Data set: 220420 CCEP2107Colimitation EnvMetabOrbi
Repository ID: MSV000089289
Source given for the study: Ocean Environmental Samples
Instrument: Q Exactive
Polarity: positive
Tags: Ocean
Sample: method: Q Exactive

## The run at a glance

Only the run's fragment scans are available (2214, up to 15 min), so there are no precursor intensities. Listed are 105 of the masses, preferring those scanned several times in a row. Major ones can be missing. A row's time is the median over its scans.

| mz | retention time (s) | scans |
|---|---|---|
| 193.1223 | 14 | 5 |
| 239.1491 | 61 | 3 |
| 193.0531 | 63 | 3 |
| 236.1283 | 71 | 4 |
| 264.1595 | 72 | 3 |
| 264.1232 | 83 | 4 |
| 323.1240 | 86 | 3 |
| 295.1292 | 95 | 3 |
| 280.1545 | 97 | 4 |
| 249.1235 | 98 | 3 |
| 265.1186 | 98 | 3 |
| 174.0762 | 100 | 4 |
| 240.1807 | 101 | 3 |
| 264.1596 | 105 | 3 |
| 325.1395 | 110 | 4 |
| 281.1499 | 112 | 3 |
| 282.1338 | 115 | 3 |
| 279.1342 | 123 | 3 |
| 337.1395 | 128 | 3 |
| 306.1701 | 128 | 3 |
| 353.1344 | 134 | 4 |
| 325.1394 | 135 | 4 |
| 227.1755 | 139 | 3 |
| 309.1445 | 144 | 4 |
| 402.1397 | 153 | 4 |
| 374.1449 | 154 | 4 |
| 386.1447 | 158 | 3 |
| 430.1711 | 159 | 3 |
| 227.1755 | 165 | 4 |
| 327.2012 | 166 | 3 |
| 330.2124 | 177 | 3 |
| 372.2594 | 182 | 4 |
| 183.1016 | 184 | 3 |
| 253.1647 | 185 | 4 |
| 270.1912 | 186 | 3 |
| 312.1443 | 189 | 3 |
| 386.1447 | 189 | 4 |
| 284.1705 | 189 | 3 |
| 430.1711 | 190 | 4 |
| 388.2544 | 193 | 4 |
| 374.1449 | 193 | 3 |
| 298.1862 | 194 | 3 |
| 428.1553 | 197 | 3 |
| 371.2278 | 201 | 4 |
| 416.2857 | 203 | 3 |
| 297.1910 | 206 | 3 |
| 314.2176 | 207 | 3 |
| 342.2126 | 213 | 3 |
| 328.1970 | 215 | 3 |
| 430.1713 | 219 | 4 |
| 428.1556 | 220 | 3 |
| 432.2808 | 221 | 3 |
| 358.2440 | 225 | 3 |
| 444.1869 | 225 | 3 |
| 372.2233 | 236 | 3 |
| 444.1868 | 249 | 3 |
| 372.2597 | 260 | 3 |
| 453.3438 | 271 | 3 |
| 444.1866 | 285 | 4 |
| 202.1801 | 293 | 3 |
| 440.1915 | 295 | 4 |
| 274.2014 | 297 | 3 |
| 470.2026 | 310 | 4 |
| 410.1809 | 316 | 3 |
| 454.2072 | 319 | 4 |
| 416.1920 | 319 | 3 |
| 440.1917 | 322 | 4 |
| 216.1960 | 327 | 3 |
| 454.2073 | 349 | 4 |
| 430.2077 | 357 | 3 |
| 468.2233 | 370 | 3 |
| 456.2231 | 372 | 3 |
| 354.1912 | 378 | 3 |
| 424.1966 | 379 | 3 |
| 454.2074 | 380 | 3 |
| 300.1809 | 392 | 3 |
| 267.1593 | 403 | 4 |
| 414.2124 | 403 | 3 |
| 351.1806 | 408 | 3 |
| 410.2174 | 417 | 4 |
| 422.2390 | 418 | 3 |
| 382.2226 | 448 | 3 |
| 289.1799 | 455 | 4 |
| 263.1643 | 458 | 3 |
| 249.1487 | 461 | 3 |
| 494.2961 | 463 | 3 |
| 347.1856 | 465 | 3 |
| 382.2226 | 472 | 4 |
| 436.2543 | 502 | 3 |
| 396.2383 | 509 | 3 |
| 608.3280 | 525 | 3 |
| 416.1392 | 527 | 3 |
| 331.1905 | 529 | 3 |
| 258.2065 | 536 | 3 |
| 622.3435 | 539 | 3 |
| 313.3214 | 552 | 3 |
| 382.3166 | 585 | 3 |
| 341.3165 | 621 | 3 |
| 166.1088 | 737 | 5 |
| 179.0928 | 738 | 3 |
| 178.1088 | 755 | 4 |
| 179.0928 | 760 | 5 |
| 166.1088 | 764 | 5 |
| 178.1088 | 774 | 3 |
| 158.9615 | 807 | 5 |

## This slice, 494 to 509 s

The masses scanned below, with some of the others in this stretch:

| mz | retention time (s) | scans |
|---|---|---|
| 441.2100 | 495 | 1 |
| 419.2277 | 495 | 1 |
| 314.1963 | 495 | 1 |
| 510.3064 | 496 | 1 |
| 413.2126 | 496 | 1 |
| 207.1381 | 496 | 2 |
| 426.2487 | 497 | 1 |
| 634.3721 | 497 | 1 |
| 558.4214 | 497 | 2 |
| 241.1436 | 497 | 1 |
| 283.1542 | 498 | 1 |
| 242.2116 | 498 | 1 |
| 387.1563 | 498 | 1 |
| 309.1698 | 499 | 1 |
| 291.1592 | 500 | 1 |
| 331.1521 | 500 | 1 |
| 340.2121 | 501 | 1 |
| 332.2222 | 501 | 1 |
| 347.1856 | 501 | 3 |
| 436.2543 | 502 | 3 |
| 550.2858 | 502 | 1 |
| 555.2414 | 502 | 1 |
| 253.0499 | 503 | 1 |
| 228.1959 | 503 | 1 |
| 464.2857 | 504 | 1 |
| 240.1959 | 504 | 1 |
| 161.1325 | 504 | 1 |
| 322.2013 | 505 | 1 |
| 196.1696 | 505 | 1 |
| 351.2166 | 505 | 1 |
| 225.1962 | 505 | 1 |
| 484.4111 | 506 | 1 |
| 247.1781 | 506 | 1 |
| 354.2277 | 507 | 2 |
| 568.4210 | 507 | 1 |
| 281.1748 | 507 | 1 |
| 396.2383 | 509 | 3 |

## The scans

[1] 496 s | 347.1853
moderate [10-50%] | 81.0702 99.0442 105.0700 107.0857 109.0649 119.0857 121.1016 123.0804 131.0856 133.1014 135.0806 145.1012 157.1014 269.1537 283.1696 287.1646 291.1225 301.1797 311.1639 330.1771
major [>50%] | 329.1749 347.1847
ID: Ion formula C20H27O5+; adduct and structure open. Estimated probability 1.00.
Peak formulas, by exact mass:
  81.0702 C6H9+
  99.0442 C5H7O2+
  105.0700 C8H9+
  107.0857 C8H11+
  109.0649 C7H9O+
  119.0857 C9H11+
  121.1016 C9H13+
  123.0804 C8H11O+
  131.0856 C10H11+
  133.1014 C10H13+
  135.0806 C9H11O+
  145.1012 C11H13+
  157.1014 C12H13+
  269.1537 C18H21O2+ (C2H6O3 lost)
  283.1696 C19H23O2+ (CH2O2 + H2O lost)
  287.1646 C18H23O3+ (C2H4O2 lost)
  291.1225 C16H19O5+ (C4H8 lost)
  301.1797 C19H25O3+ (CH2O2 lost)
  311.1639 C20H23O3+ (2 H2O lost)
  329.1749 C20H25O4+ (H2O lost)
  347.1847 precursor

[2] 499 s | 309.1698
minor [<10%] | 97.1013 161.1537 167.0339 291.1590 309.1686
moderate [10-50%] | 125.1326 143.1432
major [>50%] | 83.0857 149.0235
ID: Ion formula C17H25O5+; adduct and structure open. Estimated probability 1.00.
Peak formulas, by exact mass:
  83.0857 C6H11+
  125.1326 C9H17+
  143.1432 C9H19O+
  149.0235 C8H5O3+
  161.1537 C9H21O2+
  309.1686 precursor

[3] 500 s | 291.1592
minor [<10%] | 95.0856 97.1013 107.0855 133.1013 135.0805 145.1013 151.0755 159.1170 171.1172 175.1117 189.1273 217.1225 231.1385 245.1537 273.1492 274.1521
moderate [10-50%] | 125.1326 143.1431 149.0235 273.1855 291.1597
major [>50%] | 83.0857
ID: Ion formula C17H23O4+; adduct and structure open. Estimated probability 1.00.
Peak formulas, by exact mass:
  83.0857 C6H11+
  95.0856 C7H11+
  97.1013 C7H13+
  107.0855 C8H11+
  125.1326 C9H17+
  133.1013 C10H13+
  135.0805 C9H11O+
  143.1431 C9H19O+
  145.1013 C11H13+
  149.0235 C8H5O3+
  151.0755 C9H11O2+
  159.1170 C12H15+
  171.1172 C13H15+
  175.1117 C12H15O+
  189.1273 C13H17O+
  217.1225 C14H17O2+ (C3H6O2 lost)
  231.1385 C15H19O2+ (C2H4O2 lost)
  245.1537 C16H21O2+ (CH2O2 lost)
  273.1492 C17H21O3+ (H2O lost)
  291.1597 precursor

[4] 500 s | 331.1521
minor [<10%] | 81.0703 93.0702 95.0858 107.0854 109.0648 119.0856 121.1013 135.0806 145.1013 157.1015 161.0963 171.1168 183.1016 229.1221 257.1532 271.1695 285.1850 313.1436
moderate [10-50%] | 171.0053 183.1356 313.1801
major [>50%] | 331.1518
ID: Likely formula C17H24O5 ([M+Na]+, ion C17H24NaO5+). Estimated probability 0.94.
Peak formulas, by exact mass:
  81.0703 C6H9+
  93.0702 C7H9+
  95.0858 C7H11+
  107.0854 C8H11+
  109.0648 C7H9O+
  119.0856 C9H11+
  121.1013 C9H13+
  135.0806 C9H11O+
  145.1013 C11H13+
  157.1015 C12H13+
  161.0963 C11H13O+
  171.1168 C13H15+
  183.1016 C10H15O3+
  183.1356 C9H20NaO2+
  229.1221 C15H17O2+
  257.1532 C17H21O2+
  331.1518 precursor

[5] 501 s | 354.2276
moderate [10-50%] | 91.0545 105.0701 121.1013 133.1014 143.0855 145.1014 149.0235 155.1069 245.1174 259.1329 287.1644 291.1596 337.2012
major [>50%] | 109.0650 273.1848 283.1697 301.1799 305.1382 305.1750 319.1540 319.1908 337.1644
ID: Likely formula C19H28O5 ([M+NH4]+, ion C19H32NO5+). Estimated probability 0.96.
Peak formulas, by exact mass:
  91.0545 C7H7+
  105.0701 C8H9+
  109.0650 C7H9O+
  121.1013 C9H13+
  133.1014 C10H13+
  143.0855 C11H11+
  145.1014 C11H13+
  149.0235 C8H5O3+
  155.1069 C9H15O2+
  259.1329 C16H19O3+
  273.1848 C18H25O2+
  283.1697 C19H23O2+
  287.1644 C18H23O3+
  291.1596 C17H23O4+
  301.1799 C19H25O3+ (2 H2O + NH3 lost)
  305.1750 C18H25O4+
  319.1908 C19H27O4+ (H2O + NH3 lost)
  337.2012 C19H29O5+ (NH3 lost)

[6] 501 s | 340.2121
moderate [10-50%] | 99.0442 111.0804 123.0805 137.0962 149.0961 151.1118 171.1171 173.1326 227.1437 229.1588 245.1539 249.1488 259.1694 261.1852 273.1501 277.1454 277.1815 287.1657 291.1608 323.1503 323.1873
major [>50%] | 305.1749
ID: Likely formula C18H26O5 ([M+NH4]+, ion C18H30NO5+). Estimated probability 0.98.
Peak formulas, by exact mass:
  99.0442 C5H7O2+
  111.0804 C7H11O+
  123.0805 C8H11O+
  137.0962 C9H13O+
  149.0961 C10H13O+
  151.1118 C10H15O+
  171.1171 C13H15+
  173.1326 C13H17+
  227.1437 C16H19O+
  229.1588 C16H21O+
  245.1539 C16H21O2+
  249.1488 C15H21O3+ (C3H9NO2 lost)
  259.1694 C17H23O2+
  261.1852 C17H25O2+ (CH5NO3 lost)
  305.1749 C18H25O4+ (H2O + NH3 lost)

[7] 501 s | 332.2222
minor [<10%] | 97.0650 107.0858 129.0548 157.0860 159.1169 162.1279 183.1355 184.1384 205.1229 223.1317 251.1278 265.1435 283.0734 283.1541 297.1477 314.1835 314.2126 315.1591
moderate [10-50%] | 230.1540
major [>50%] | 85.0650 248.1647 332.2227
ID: Ion formula C20H30NO3+; adduct and structure open. Estimated probability 1.00.
Peak formulas, by exact mass:
  85.0650 C5H9O+
  97.0650 C6H9O+
  107.0858 C8H11+
  129.0548 C6H9O3+
  157.0860 C8H13O3+
  159.1169 C12H15+
  162.1279 C11H16N+
  205.1229 C13H17O2+
  230.1540 C15H20NO+
  248.1647 C15H22NO2+ (C5H8O lost)
  314.2126 C20H28NO2+ (H2O lost)
  332.2227 precursor

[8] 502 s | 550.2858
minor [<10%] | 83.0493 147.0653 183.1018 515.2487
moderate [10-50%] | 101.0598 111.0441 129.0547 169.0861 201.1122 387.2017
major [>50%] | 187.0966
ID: Likely formula C25H40O12 ([M+NH4]+, ion C25H44NO12+). Estimated probability 0.97. Likely class: Carboxylic acids and derivatives.
Peak formulas, by exact mass:
  83.0493 C5H7O+
  101.0598 C5H9O2+
  111.0441 C6H7O2+
  129.0547 C6H9O3+
  147.0653 C6H11O4+
  169.0861 C9H13O3+
  183.1018 C10H15O3+
  187.0966 C9H15O4+
  201.1122 C10H17O4+
  387.2017 C19H31O8+
  515.2487 C25H39O11+ (H2O + NH3 lost)

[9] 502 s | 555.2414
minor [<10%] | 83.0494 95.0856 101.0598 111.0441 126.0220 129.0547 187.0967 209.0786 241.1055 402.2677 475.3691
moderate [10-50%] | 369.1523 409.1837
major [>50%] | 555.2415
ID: Elutes with scan 8, and the two masses fit one molecule, C25H40O12, as [M+NH4]+ there and [M+Na]+ here. The ion is then C25H40NaO12+.
Peak formulas, by exact mass:
  101.0598 C5H9O2+
  111.0441 C6H7O2+
  129.0547 C6H9O3+
  187.0967 C9H15O4+
  369.1523 C16H26NaO8+
  409.1837 C19H30NaO8+
  555.2415 precursor

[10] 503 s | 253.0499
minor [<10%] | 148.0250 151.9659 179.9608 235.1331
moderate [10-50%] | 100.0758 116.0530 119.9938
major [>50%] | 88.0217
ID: Likely formula C8H16N2OS3 ([M+H]+, ion C8H17N2OS3+). Estimated probability 0.98.
Peak formulas, by exact mass:
  88.0217 C3H6NS+
  100.0758 C5H10NO+
  116.0530 C5H10NS+
  119.9938 C3H6NS2+
  148.0250 C5H10NS2+
  179.9608 C4H6NOS3+ (C4H11N lost)
Possible structures for C8H16N2OS3 [M+H]+ (probability):
  7% CCN(CC)C(=S)SSC(=O)N(C)C (in silico)
  6% CCN(CC)C(=O)SSC(=S)N(C)C (in silico)
  87% none of these

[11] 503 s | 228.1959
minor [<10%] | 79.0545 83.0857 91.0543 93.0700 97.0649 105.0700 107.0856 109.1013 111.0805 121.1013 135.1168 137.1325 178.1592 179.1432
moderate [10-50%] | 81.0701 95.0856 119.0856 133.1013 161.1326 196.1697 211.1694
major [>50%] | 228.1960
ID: Likely formula C13H25NO2 ([M+H]+, ion C13H26NO2+). Estimated probability 0.89.
Peak formulas, by exact mass:
  79.0545 C6H7+
  81.0701 C6H9+
  83.0857 C6H11+
  91.0543 C7H7+
  93.0700 C7H9+
  95.0856 C7H11+
  97.0649 C6H9O+
  105.0700 C8H9+
  107.0856 C8H11+
  109.1013 C8H13+
  111.0805 C7H11O+
  119.0856 C9H11+
  121.1013 C9H13+
  133.1013 C10H13+
  135.1168 C10H15+
  137.1325 C10H17+ (C3H9NO2 lost)
  161.1326 C12H17+
  178.1592 C12H20N+
  179.1432 C12H19O+
  196.1697 C12H22NO+ (CH4O lost)
  211.1694 C13H23O2+ (NH3 lost)
  228.1960 precursor

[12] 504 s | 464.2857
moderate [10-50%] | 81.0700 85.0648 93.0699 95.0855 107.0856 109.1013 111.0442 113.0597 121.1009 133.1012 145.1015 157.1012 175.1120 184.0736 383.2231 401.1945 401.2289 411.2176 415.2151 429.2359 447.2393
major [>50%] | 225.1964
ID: Low-mass fragments fit 157.1012 C12H13+, 145.1015 C11H13+, 133.1012 C10H13+, 121.1009 C9H13+, 113.0597 C6H9O2+, 111.0442 C6H7O2+, 109.1013 C8H13+, 107.0856 C8H11+, 95.0855 C7H11+, 93.0699 C7H9+, 85.0648 C5H9O+, 81.0700 C6H9+. Formula: undetermined. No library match.

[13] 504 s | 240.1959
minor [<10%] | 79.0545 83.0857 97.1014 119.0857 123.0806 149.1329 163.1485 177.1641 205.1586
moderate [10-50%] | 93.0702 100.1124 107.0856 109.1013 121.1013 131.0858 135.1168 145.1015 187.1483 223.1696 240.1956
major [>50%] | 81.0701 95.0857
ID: Ion formula C14H26NO2+; adduct and structure open. Estimated probability 0.99.
Peak formulas, by exact mass:
  79.0545 C6H7+
  81.0701 C6H9+
  83.0857 C6H11+
  93.0702 C7H9+
  95.0857 C7H11+
  97.1014 C7H13+
  107.0856 C8H11+
  109.1013 C8H13+
  119.0857 C9H11+
  121.1013 C9H13+
  123.0806 C8H11O+
  131.0858 C10H11+
  135.1168 C10H15+
  145.1015 C11H13+
  149.1329 C11H17+ (C3H9NO2 lost)
  163.1485 C12H19+ (C2H7NO2 lost)
  177.1641 C13H21+ (CH5NO2 lost)
  187.1483 C14H19+ (2 H2O + NH3 lost)
  205.1586 C14H21O+ (H2O + NH3 lost)
  223.1696 C14H23O2+ (NH3 lost)
  240.1956 precursor

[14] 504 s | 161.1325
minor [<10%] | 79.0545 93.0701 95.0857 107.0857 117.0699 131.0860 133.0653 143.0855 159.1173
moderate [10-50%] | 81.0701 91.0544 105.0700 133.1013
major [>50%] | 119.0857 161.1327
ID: Ion formula C12H17+; adduct and structure open. Estimated probability 0.99.
Peak formulas, by exact mass:
  79.0545 C6H7+ (C6H10 lost)
  81.0701 C6H9+ (C6H8 lost)
  91.0544 C7H7+ (C5H10 lost)
  93.0701 C7H9+ (C5H8 lost)
  95.0857 C7H11+ (C5H6 lost)
  105.0700 C8H9+ (C4H8 lost)
  107.0857 C8H11+ (C4H6 lost)
  117.0699 C9H9+ (C3H8 lost)
  119.0857 C9H11+ (C3H6 lost)
  133.1013 C10H13+ (C2H4 lost)
  161.1327 precursor

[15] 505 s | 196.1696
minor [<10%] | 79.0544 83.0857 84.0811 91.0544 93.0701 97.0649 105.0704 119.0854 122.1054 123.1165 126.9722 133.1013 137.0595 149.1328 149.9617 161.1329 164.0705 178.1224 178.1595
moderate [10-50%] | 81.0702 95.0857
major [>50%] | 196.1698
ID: Ion formula C12H22NO+; adduct and structure open. Estimated probability 0.98.
Peak formulas, by exact mass:
  79.0544 C6H7+
  81.0702 C6H9+
  83.0857 C6H11+
  84.0811 C5H10N+
  91.0544 C7H7+
  93.0701 C7H9+
  95.0857 C7H11+
  97.0649 C6H9O+ (C6H13N lost)
  105.0704 C8H9+
  119.0854 C9H11+
  123.1165 C9H15+ (C3H7NO lost)
  133.1013 C10H13+
  149.1328 C11H17+ (CH5NO lost)
  161.1329 C12H17+ (H2O + NH3 lost)
  178.1595 C12H20N+ (H2O lost)
  196.1698 precursor

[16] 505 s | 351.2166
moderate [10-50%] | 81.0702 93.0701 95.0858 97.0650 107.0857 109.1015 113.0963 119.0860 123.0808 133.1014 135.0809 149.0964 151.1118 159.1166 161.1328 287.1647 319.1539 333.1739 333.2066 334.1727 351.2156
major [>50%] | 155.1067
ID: Likely formula C20H30O5 ([M+H]+, ion C20H31O5+). Estimated probability 0.83.
Peak formulas, by exact mass:
  81.0702 C6H9+
  93.0701 C7H9+
  95.0858 C7H11+
  97.0650 C6H9O+
  107.0857 C8H11+
  109.1015 C8H13+
  113.0963 C7H13O+
  119.0860 C9H11+
  123.0808 C8H11O+
  133.1014 C10H13+
  135.0809 C9H11O+
  149.0964 C10H13O+
  151.1118 C10H15O+
  155.1067 C9H15O2+
  159.1166 C12H15+
  161.1328 C12H17+
  287.1647 C18H23O3+
  333.2066 C20H29O4+ (H2O lost)
  351.2156 precursor
Possible structures for C20H30O5 [M+H]+ (probability):
  20% CC1C2=CC(=O)OC2(O)CC2C1C(O)CC1C(C)(CO)CCCC21C
  80% none of these

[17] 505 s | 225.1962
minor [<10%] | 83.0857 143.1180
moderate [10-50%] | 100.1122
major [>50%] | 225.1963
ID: [M+H]+ of C13H24N2O: Dicyclohexylurea, O=C(NC1CCCCC1)NC1CCCCC1. Estimated probability 0.98. Likely class: Organic carbonic acids and derivatives.
Peak formulas, by exact mass:
  83.0857 C6H11+ (piece *C1CCCCC1)
  100.1122 C6H14N+ (piece *NC1CCCCC1)
  143.1180 C7H15N2O+ (piece *NC(=O)NC1CCCCC1)
  225.1963 precursor
Possible structures for C13H24N2O [M+H]+ (probability):
  98% Dicyclohexylurea, O=C(NC1CCCCC1)NC1CCCCC1
  2% none of these

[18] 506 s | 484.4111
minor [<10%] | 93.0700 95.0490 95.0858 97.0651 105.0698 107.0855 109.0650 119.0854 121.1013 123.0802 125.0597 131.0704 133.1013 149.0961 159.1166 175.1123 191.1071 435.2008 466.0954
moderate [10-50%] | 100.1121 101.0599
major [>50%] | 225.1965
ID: Ion formula probably C27H54N3O4+. Estimated probability 0.53.
Peak formulas, by exact mass:
  93.0700 C7H9+
  95.0490 C6H7O+
  95.0858 C7H11+
  100.1121 C6H14N+
  101.0599 C5H9O2+
  105.0698 C8H9+
  107.0855 C8H11+
  109.0650 C7H9O+
  119.0854 C9H11+
  121.1013 C9H13+
  123.0802 C8H11O+
  125.0597 C7H9O2+
  131.0704 C6H11O3+
  133.1013 C10H13+
  159.1166 C12H15+
  175.1123 C12H15O+
  225.1965 C13H25N2O+

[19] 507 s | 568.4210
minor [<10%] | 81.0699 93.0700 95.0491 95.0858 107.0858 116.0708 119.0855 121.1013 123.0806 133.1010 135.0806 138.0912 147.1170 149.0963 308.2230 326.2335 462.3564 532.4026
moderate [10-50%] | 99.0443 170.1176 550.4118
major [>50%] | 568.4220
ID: Ion formula C32H58NO7+; adduct and structure open. Estimated probability 0.99.
Peak formulas, by exact mass:
  81.0699 C6H9+
  93.0700 C7H9+
  95.0491 C6H7O+
  95.0858 C7H11+
  99.0443 C5H7O2+
  107.0858 C8H11+
  116.0708 C5H10NO2+
  119.0855 C9H11+
  121.1013 C9H13+
  123.0806 C8H11O+
  133.1010 C10H13+
  135.0806 C9H11O+
  138.0912 C8H12NO+
  147.1170 C11H15+
  149.0963 C10H13O+
  170.1176 C9H16NO2+
  308.2230 C18H30NO3+
  326.2335 C18H32NO4+
  550.4118 C32H56NO6+ (H2O lost)
  568.4220 precursor

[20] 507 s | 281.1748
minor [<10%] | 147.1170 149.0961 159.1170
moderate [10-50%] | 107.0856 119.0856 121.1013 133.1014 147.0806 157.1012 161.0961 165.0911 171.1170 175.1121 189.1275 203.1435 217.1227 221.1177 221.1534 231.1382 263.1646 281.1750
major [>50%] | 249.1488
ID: Likely formula C16H24O4 ([M+H]+, ion C16H25O4+). Estimated probability 0.93.
Peak formulas, by exact mass:
  107.0856 C8H11+
  119.0856 C9H11+
  121.1013 C9H13+
  133.1014 C10H13+
  147.0806 C10H11O+
  147.1170 C11H15+
  149.0961 C10H13O+
  159.1170 C12H15+
  161.0961 C11H13O+
  165.0911 C10H13O2+
  171.1170 C13H15+
  175.1121 C12H15O+
  189.1275 C13H17O+ (C3H8O3 lost)
  203.1435 C14H19O+ (C2H6O3 lost)
  217.1227 C14H17O2+
  221.1177 C13H17O3+ (C3H8O lost)
  221.1534 C14H21O2+ (C2H4O2 lost)
  231.1382 C15H19O2+
  249.1488 C15H21O3+ (CH4O lost)
  263.1646 C16H23O3+ (H2O lost)
  281.1750 precursor

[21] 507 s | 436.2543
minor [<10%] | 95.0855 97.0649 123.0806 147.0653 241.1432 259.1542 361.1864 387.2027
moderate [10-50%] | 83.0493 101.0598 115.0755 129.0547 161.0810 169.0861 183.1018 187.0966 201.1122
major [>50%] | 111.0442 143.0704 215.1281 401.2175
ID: Likely formula C20H34O9 ([M+NH4]+, ion C20H38NO9+). Estimated probability 1.00.
Peak formulas, by exact mass:
  83.0493 C5H7O+
  97.0649 C6H9O+
  101.0598 C5H9O2+
  111.0442 C6H7O2+
  115.0755 C6H11O2+
  129.0547 C6H9O3+
  143.0704 C7H11O3+
  147.0653 C6H11O4+
  161.0810 C7H13O4+
  169.0861 C9H13O3+
  183.1018 C10H15O3+
  187.0966 C9H15O4+
  201.1122 C10H17O4+
  215.1281 C11H19O4+
  241.1432 C13H21O4+
  259.1542 C13H23O5+
  387.2027 C19H31O8+
  401.2175 C20H33O8+ (H2O + NH3 lost)

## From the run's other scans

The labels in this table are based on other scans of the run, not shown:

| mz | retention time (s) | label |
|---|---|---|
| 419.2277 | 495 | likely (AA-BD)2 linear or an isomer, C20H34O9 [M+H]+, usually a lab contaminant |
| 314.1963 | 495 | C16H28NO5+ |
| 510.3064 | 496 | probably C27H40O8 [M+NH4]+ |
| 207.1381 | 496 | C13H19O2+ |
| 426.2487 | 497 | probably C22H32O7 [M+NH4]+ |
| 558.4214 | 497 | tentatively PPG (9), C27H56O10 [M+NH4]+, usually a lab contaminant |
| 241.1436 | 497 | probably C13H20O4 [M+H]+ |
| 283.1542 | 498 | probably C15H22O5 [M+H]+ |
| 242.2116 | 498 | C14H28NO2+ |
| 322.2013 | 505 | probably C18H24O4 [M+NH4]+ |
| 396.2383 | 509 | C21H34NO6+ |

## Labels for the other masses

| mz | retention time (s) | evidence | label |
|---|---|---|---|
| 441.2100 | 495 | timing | probably [M+Na]+ of the molecule that gives 419.2277 (likely (AA-BD)2 linear or an isomer), usually a lab contaminant |
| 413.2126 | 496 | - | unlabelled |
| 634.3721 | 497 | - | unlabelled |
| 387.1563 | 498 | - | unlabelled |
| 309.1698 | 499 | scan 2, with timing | probably [M+H]+ of the molecule that gives 331.1521 (C17H24O5) |
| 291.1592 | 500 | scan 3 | C17H23O4+ |
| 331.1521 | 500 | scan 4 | probably C17H24O5 [M+Na]+ |
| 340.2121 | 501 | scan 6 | probably C18H26O5 [M+NH4]+ |
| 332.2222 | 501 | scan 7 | C20H30NO3+ |
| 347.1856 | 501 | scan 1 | C20H27O5+ |
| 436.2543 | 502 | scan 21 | probably C20H34O9 [M+NH4]+ |
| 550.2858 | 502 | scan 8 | probably C25H40O12 [M+NH4]+ |
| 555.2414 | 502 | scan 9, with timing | probably [M+Na]+ of the molecule that gives 550.2858 (C25H40O12) |
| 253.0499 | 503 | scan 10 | probably C8H16N2OS3 [M+H]+ |
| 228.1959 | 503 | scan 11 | probably C13H25NO2 [M+H]+ |
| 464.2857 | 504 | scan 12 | unlabelled |
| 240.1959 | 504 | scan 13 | C14H26NO2+ |
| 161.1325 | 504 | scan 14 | C12H17+ |
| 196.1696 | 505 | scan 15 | C12H22NO+ |
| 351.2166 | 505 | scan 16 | probably C20H30O5 [M+H]+ |
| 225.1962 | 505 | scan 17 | Dicyclohexylurea, C13H24N2O [M+H]+, usually a lab contaminant |
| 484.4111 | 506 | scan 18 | tentatively C27H54N3O4+ |
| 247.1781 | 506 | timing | probably [M+Na]+ of the molecule that gives 225.1962 (Dicyclohexylurea), usually a lab contaminant |
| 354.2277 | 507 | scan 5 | probably C19H28O5 [M+NH4]+ |
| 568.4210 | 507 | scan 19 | C32H58NO7+ |
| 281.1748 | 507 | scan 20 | probably C16H24O4 [M+H]+ |

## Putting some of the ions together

- At 495 s, 2 masses probably come from one molecule, likely (AA-BD)2 linear or an isomer (C20H34O9), usually a lab contaminant: 419.2277 [M+H]+ and 441.2100 [M+Na]+.
- At 500 s, 2 masses probably come from one molecule, C17H24O5: 331.1521 [M+Na]+ and 309.1698 [M+H]+.
- At 502 s, 2 masses probably come from one molecule, C25H40O12: 550.2858 [M+NH4]+ and 555.2414 [M+Na]+.
- At 505 s, 2 masses probably come from one molecule, Dicyclohexylurea (C13H24N2O), usually a lab contaminant: 225.1962 [M+H]+ and 247.1781 [M+Na]+.